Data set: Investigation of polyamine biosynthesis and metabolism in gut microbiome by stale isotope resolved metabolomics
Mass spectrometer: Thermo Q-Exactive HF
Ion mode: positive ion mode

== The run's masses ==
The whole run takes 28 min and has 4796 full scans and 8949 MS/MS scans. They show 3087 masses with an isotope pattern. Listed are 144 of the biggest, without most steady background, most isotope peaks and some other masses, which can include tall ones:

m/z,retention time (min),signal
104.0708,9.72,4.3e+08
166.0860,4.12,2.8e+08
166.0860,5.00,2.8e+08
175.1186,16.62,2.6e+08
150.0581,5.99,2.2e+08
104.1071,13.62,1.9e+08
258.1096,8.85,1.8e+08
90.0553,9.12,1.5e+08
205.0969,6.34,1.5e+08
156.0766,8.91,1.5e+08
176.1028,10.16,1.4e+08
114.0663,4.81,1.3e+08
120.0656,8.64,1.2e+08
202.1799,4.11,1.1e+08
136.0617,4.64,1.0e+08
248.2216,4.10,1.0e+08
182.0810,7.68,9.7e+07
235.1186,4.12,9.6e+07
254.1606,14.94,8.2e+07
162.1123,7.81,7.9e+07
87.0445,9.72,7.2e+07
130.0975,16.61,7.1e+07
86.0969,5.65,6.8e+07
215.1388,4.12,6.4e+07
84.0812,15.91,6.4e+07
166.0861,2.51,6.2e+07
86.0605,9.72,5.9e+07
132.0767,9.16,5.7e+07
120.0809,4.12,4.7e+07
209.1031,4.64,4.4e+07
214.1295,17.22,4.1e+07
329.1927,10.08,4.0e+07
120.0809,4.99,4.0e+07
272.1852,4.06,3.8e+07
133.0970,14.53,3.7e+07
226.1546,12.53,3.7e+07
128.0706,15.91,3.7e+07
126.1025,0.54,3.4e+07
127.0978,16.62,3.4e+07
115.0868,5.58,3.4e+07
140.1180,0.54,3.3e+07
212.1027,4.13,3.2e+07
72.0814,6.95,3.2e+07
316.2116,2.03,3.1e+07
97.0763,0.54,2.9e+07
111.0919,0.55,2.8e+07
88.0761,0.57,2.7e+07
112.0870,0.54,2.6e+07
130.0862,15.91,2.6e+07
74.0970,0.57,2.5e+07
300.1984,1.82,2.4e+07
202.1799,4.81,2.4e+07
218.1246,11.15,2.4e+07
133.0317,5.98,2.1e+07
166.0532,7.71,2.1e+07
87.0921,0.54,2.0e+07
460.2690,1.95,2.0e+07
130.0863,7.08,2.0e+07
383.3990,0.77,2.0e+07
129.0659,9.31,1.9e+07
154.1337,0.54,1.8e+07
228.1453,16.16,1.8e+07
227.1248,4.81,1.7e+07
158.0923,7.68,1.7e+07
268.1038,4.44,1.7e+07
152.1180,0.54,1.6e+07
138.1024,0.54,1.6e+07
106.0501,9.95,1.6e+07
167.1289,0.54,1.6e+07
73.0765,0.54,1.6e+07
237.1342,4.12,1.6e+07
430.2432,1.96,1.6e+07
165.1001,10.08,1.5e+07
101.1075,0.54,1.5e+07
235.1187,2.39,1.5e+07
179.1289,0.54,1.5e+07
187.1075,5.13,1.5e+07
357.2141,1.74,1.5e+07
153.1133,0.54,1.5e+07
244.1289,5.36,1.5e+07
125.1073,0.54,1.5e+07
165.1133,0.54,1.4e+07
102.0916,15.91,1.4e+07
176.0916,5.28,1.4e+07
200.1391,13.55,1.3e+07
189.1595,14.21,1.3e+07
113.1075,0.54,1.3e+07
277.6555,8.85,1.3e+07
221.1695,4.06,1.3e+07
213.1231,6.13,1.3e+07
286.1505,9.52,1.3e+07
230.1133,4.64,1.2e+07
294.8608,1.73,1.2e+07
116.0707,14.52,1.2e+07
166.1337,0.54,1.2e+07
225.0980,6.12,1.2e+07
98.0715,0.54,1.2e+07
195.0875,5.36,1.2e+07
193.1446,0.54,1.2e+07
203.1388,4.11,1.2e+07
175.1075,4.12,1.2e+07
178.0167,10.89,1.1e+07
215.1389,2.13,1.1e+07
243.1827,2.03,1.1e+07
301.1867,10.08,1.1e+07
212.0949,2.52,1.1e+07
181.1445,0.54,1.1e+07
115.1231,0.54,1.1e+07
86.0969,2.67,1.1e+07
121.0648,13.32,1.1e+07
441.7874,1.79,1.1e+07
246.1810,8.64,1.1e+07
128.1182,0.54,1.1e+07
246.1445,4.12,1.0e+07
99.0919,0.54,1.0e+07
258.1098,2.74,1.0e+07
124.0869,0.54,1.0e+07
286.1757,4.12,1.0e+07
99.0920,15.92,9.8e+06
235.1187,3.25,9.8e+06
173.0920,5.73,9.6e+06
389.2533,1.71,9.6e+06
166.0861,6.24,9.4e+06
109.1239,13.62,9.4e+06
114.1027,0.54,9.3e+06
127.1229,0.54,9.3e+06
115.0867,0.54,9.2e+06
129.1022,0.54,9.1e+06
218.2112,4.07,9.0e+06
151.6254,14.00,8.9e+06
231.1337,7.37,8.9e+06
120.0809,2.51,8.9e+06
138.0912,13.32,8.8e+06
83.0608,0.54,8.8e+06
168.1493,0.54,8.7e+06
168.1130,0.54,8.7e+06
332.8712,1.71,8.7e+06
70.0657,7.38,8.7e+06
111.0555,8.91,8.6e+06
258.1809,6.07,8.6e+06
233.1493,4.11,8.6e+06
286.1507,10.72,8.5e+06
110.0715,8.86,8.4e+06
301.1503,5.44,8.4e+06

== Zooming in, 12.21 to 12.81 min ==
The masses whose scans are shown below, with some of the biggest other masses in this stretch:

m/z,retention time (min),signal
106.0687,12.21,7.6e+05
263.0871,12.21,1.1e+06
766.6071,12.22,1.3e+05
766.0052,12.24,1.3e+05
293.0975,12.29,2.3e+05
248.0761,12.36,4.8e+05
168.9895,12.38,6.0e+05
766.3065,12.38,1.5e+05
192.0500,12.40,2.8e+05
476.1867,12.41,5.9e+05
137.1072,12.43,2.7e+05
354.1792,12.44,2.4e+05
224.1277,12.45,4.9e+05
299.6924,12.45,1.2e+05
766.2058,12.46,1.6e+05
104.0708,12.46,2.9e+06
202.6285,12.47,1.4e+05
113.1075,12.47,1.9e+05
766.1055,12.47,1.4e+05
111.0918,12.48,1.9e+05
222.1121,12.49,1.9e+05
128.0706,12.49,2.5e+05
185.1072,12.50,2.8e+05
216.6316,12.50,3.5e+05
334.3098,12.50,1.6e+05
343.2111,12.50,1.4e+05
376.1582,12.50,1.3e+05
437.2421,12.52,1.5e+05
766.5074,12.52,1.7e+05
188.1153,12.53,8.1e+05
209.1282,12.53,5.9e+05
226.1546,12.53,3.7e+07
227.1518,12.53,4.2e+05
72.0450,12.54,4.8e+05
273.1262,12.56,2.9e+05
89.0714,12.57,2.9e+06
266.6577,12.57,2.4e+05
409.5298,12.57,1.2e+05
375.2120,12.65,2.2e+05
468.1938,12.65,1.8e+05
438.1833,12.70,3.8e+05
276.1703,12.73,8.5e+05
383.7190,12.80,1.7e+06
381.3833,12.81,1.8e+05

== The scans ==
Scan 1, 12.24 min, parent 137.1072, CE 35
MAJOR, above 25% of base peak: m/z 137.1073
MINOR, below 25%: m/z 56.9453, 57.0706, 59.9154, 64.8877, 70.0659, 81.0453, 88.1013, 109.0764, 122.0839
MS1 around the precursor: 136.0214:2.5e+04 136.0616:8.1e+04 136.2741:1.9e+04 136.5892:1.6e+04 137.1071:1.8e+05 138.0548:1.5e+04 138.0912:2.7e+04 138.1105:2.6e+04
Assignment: Ion C8H13N2+, likely [M+H]+ of C8H12N2; structure open.
Assigned peaks: 57.0706 C4H9+ (loss of C4H4N2) | 70.0659 C4H8N+ (loss of C4H5N) | 81.0453 C4H5N2+ (loss of C4H8) | 109.0764 C6H9N2+ (loss of C2H4) | 122.0839 C7H10N2+• | 137.1073 C8H13N2+ precursor
Structure candidates for C8H12N2 [M+H]+, most likely first: 2-ethyl-3,5-dimethylpyrazine, CCc1ncc(C)nc1C: 44% | 3-Ethyl-2,5-dimethylpyrazine, CCc1nc(C)cnc1C: 19% | N-ethyl-3-ethylidene-1H-pyrrol-2-imine, CC=C1C=CNC1=NCC: 6% | not listed: 31%

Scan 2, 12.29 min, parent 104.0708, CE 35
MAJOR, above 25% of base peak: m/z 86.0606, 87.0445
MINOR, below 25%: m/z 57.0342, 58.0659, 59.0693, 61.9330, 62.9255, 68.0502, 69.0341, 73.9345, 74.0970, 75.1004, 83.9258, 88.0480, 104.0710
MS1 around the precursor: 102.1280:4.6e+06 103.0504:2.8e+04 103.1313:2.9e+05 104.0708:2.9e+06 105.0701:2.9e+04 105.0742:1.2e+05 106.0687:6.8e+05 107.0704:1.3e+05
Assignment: Ion C4H10NO2+, likely [M+H]+ of C4H9NO2; structure open.
Assigned peaks: 57.0342 C3H5O+ (loss of CH5NO) | 69.0341 C4H5O+ (loss of H2O + NH3) | 86.0606 C4H8NO+ (loss of H2O) | 87.0445 C4H7O2+ (loss of NH3) | 104.0710 C4H10NO2+ precursor
Structure candidates for C4H9NO2 [M+H]+, most likely first: gamma-Aminobutyric acid, NCCCC(=O)O: 40% | not listed: 60%

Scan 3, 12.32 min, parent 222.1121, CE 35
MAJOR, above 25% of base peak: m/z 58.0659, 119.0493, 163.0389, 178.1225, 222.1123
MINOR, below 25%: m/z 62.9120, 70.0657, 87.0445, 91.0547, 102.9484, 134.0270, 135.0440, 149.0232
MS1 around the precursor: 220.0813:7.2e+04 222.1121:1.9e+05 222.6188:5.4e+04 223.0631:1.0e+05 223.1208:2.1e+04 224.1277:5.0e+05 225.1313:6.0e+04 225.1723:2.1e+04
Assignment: Ion formula C12H16NO3+; adduct and structure open.
Assigned peaks: 58.0659 C3H8N+ (loss of C9H8O3) | 70.0657 C4H8N+ (loss of C8H8O3) | 87.0445 C4H7O2+ (loss of C8H9NO) | 91.0547 C7H7+ (loss of C5H9NO3) | 119.0493 C8H7O+ (loss of C4H9NO2) | 135.0440 C8H7O2+ (loss of C4H9NO) | 149.0232 C8H5O3+ (loss of C4H11N) | 163.0389 C9H7O3+ (loss of C3H9N) | 178.1225 C11H16NO+ (loss of CO2) | 222.1123 C12H16NO3+ precursor
Structure candidates for C12H16NO3 [M]+, most likely first: C[N+](C)(C)CC(=O)c1ccc(C(=O)O)cc1 (in silico): 9% | C[N+](C)(C)C(C(=O)O)C(=O)c1ccccc1 (in silico): 7% | not listed: 84%

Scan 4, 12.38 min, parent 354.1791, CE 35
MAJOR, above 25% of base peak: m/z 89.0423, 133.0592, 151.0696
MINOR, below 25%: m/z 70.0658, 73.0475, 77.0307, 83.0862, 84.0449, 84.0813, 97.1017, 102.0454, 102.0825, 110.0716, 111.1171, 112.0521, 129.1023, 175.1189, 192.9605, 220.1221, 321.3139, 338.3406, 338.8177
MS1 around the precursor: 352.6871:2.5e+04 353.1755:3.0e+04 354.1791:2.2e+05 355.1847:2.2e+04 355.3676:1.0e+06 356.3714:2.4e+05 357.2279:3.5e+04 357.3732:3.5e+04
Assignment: Small ions: 129.1023 C6H13N2O+, 111.1171 C8H15+, 110.0716 C5H8N3+, 97.1017 C7H13+, 84.0813 C5H10N+, 84.0449 C4H6NO+, 83.0862 C6H11+, 70.0658 C4H8N+. Often a marker: 84.0813 (lysine or pipecolate immonium), 70.0658 (proline immonium); isomers are possible.

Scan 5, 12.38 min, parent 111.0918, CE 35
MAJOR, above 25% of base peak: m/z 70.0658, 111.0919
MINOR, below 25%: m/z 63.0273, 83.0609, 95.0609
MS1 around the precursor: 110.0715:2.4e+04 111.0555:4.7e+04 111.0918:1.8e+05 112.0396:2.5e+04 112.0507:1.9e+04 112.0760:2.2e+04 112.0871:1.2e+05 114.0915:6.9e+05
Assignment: Ion formula C6H11N2+; adduct and structure open.
Assigned peaks: 70.0658 C4H8N+ (loss of C2H3N) | 83.0609 C4H7N2+ (loss of C2H4) | 95.0609 C5H7N2+ (loss of CH4) | 111.0919 C6H11N2+ precursor

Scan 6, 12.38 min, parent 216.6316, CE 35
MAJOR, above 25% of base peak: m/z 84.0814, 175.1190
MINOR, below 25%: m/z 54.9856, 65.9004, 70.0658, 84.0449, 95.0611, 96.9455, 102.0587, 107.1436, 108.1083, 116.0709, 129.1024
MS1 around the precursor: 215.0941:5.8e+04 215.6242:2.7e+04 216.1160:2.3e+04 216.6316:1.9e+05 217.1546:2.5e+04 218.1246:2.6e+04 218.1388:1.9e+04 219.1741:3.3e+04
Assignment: Unknown.

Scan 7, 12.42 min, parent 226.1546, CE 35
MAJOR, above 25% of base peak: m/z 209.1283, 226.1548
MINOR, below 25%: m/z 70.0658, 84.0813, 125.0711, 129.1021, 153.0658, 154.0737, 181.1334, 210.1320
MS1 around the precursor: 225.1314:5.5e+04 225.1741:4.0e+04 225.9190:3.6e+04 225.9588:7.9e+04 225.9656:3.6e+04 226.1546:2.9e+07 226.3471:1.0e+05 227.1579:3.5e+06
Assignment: Ion C11H20N3O2+, likely [M+H]+ of C11H19N3O2; structure open. Class: Carboxylic acids and derivatives.
Assigned peaks: 84.0813 C5H10N+ (loss of C6H10N2O2) | 125.0711 C6H9N2O+ (loss of C5H11NO) | 181.1334 C10H17N2O+ (loss of CH3NO) | 209.1283 C11H17N2O2+ (loss of NH3) | 226.1548 C11H20N3O2+ precursor
Structure candidates for C11H19N3O2 [M+H]+, most likely first: NCCCCC1NC(=O)C2CCCN2C1=O: 40% | not listed: 60%

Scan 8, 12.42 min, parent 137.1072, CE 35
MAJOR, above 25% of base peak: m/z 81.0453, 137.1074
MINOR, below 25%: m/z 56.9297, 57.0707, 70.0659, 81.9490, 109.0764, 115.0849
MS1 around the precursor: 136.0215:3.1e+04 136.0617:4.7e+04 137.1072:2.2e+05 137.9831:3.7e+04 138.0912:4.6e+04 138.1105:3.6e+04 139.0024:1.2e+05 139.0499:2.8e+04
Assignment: Best ion formula, uncertain: C8H13N2+.
Assigned peaks: 57.0707 C4H9+ (loss of C4H4N2) | 70.0659 C4H8N+ (loss of C4H5N) | 81.0453 C4H5N2+ (loss of C4H8) | 109.0764 C6H9N2+ (loss of C2H4) | 137.1074 C8H13N2+ precursor

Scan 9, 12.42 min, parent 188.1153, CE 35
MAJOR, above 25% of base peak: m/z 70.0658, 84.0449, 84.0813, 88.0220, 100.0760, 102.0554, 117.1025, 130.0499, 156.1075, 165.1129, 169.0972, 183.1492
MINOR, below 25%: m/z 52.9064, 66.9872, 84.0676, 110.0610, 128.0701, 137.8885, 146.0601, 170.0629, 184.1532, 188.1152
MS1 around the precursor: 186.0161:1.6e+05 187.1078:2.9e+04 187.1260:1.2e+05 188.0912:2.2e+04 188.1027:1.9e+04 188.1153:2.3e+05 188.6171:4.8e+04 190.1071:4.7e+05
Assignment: Small ions: 130.0499 C5H8NO3+, 117.1025 C5H13N2O+, 84.0813 C5H10N+, 70.0658 C4H8N+. Often a marker: 84.0813 (lysine or pipecolate immonium), 70.0658 (proline immonium); isomers are possible.

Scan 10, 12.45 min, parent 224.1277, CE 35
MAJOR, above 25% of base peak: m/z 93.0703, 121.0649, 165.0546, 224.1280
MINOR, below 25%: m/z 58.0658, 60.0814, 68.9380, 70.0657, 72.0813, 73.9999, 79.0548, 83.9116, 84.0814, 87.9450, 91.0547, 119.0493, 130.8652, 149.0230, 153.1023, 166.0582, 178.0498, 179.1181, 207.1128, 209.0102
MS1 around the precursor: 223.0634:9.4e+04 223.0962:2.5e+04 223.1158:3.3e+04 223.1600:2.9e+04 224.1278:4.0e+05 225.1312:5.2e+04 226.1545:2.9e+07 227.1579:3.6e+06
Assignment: Ion formula C12H18NO3+; adduct and structure open.
Assigned peaks: 58.0658 C3H8N+ (loss of C9H10O3) | 60.0814 C3H10N+ (loss of C9H8O3) | 70.0657 C4H8N+ (loss of C8H10O3) | 79.0548 C6H7+ (loss of C6H11NO3) | 84.0814 C5H10N+ (loss of C7H8O3) | 91.0547 C7H7+ (loss of C5H11NO3) | 93.0703 C7H9+ (loss of C5H9NO3) | 119.0493 C8H7O+ (loss of C4H11NO2) | 121.0649 C8H9O+ (loss of C4H9NO2) | 165.0546 C9H9O3+ (loss of C3H9N) | 224.1280 C12H18NO3+ precursor
Structure candidates for C12H18NO3 [M]+, most likely first: tyrosine betaine, C[N+](C)(C)C(Cc1ccc(O)cc1)C(=O)O: 10% | C[N+](C)(C)CC(OC(=O)O)c1ccccc1 (in silico): 5% | not listed: 85%

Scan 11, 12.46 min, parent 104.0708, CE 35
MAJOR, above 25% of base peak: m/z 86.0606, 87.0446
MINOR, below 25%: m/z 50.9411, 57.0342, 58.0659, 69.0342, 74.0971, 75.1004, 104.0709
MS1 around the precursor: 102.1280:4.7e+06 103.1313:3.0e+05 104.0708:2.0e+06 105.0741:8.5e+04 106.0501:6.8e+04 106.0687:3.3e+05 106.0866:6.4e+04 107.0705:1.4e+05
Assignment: Ion C4H10NO2+, likely [M+H]+ of C4H9NO2; structure open.
Assigned peaks: 57.0342 C3H5O+ (loss of CH5NO) | 58.0659 C3H8N+ (loss of CH2O2) | 69.0342 C4H5O+ (loss of H2O + NH3) | 86.0606 C4H8NO+ (loss of H2O) | 87.0446 C4H7O2+ (loss of NH3) | 104.0709 C4H10NO2+ precursor
Structure candidates for C4H9NO2 [M+H]+, most likely first: gamma-Aminobutyric acid, NCCCC(=O)O: 41% | not listed: 59%

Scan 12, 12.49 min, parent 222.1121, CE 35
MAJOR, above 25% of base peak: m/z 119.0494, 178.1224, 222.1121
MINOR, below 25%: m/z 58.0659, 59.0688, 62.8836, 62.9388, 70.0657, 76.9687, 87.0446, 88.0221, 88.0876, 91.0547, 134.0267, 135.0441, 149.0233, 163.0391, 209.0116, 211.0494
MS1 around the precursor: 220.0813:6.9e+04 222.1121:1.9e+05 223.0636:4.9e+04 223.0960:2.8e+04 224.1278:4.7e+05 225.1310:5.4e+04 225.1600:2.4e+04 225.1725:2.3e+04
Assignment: Ion formula C12H16NO3+; adduct and structure open.
Assigned peaks: 58.0659 C3H8N+ (loss of C9H8O3) | 70.0657 C4H8N+ (loss of C8H8O3) | 87.0446 C4H7O2+ (loss of C8H9NO) | 91.0547 C7H7+ (loss of C5H9NO3) | 119.0494 C8H7O+ (loss of C4H9NO2) | 135.0441 C8H7O2+ (loss of C4H9NO) | 149.0233 C8H5O3+ (loss of C4H11N) | 163.0391 C9H7O3+ (loss of C3H9N) | 178.1224 C11H16NO+ (loss of CO2) | 222.1121 C12H16NO3+ precursor
Structure candidates for C12H16NO3 [M]+, most likely first: C[N+](C)(C)CC(=O)c1ccc(C(=O)O)cc1 (in silico): 9% | C[N+](C)(C)C(C(=O)O)C(=O)c1ccccc1 (in silico): 7% | not listed: 84%

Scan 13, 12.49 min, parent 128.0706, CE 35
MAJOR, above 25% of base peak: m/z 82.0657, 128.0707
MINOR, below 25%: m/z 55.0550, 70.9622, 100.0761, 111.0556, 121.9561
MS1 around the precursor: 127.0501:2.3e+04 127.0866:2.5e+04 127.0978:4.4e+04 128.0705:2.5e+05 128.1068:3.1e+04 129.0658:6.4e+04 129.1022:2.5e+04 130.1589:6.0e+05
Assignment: Ion formula C6H10NO2+; adduct and structure open. May be an in-source fragment.
Assigned peaks: 55.0550 C4H7+ (loss of C2H3NO2) | 82.0657 C5H8N+ (loss of CH2O2) | 100.0761 C5H10NO+ (loss of CO) | 128.0707 C6H10NO2+ precursor

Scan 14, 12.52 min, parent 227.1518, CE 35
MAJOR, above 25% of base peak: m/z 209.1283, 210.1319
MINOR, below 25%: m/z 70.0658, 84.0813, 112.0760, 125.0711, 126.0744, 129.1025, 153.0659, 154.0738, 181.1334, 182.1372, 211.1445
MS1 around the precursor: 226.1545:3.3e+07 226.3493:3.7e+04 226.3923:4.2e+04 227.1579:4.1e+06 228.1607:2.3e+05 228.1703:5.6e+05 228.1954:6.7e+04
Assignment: Small ions: 125.0711 C6H9N2O+, 84.0813 C5H10N+. The spectrum may be mixed.

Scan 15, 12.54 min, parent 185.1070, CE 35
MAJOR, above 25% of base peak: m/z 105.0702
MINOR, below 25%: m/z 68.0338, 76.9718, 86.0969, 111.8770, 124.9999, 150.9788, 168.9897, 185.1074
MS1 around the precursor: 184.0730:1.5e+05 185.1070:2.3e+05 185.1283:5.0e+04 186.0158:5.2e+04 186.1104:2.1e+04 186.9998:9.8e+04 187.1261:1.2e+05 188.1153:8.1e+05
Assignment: Ion C12H13N2+, likely [M]+ of C12H13N2; structure open.
Assigned peaks: 105.0702 C8H9+ (loss of C4H4N2) | 185.1074 C12H13N2+ precursor
Structure candidates for C12H13N2 [M]+, most likely first: 1-[(3-methylphenyl)methyl]pyrazin-1-ium, Cc1cccc(C[n+]2ccncc2)c1: 43% | 1-[(4-methylphenyl)methyl]pyrazin-1-ium, Cc1ccc(C[n+]2ccncc2)cc1: 11% | not listed: 46%

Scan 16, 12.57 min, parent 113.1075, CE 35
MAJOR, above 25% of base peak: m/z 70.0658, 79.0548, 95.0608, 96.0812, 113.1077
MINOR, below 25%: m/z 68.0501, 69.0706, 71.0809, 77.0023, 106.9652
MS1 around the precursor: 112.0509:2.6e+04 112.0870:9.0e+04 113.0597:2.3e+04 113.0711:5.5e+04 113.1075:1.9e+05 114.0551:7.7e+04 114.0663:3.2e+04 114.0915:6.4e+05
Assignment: Ion C6H13N2+, likely [M+H]+ of C6H12N2; structure open.
Assigned peaks: 68.0501 C4H6N+ (loss of C2H7N) | 69.0706 C5H9+ (loss of CH4N2) | 70.0658 C4H8N+ (loss of C2H5N) | 96.0812 C6H10N+ (loss of NH3) | 113.1077 C6H13N2+ precursor

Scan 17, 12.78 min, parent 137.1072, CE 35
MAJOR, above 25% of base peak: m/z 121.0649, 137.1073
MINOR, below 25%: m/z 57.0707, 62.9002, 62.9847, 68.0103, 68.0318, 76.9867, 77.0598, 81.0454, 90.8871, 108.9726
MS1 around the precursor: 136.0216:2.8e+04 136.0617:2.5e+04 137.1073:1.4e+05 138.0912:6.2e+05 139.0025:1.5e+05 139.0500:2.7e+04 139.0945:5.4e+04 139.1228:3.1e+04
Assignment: Ion formula C8H13N2+; adduct and structure open. A better scan would help confirm this.

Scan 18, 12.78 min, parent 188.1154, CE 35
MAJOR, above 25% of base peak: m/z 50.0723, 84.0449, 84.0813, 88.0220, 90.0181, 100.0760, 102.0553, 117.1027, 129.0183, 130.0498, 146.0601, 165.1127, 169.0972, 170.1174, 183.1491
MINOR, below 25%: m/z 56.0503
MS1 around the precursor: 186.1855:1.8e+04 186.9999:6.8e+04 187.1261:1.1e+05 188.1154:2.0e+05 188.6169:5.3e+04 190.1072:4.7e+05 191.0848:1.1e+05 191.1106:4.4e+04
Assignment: Small ions: 130.0498 C5H8NO3+, 117.1027 C5H13N2O+, 84.0813 C5H10N+. Often a marker: 84.0813 (lysine or pipecolate immonium); isomers are possible.

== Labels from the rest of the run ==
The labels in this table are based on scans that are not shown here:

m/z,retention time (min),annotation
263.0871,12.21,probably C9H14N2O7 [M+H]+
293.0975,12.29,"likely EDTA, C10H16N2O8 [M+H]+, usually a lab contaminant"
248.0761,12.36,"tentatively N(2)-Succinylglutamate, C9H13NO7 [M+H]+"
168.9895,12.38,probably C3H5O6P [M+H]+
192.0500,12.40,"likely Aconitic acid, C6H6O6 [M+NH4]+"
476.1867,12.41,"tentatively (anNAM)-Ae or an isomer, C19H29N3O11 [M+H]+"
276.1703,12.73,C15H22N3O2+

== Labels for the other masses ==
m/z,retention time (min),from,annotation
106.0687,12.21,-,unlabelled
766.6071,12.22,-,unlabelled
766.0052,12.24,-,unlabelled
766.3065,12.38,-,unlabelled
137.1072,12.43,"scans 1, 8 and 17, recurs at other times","probably C8H12N2 [M+H]+ (perhaps background, or a peak's tail)"
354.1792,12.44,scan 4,unlabelled
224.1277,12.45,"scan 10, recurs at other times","C12H18NO3+ (perhaps background, or a peak's tail)"
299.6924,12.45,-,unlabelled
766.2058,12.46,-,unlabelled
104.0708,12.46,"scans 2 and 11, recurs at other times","probably C4H9NO2 [M+H]+ (perhaps background, or a peak's tail)"
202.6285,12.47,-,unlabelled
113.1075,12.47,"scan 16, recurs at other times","probably C6H12N2 [M+H]+ (perhaps background, or a peak's tail)"
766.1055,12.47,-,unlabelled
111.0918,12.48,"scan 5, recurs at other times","C6H11N2+ (perhaps background, or a peak's tail)"
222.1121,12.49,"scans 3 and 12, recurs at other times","C12H16NO3+ (perhaps background, or a peak's tail)"
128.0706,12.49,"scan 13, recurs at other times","C6H10NO2+ (perhaps background, or a peak's tail)"
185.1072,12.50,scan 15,probably C12H13N2 [M]+
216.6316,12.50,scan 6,unlabelled
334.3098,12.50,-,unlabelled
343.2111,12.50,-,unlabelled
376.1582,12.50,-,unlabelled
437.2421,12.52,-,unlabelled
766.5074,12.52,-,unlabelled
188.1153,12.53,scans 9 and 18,unlabelled
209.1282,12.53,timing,probably [M+H-NH3]+ of the molecule that gives 226.1546 (C11H19N3O2)
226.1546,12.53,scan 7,probably C11H19N3O2 [M+H]+
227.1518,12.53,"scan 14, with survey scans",probably an isotope peak of 226.1546
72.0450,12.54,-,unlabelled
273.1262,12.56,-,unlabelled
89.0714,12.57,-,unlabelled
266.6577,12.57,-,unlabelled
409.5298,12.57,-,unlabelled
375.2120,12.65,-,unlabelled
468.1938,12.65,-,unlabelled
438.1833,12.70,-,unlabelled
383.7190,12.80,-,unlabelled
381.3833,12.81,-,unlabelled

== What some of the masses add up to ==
- At 12.53 min, 2 masses probably come from one molecule, C11H19N3O2: 226.1546 [M+H]+ and 209.1282 [M+H-NH3]+.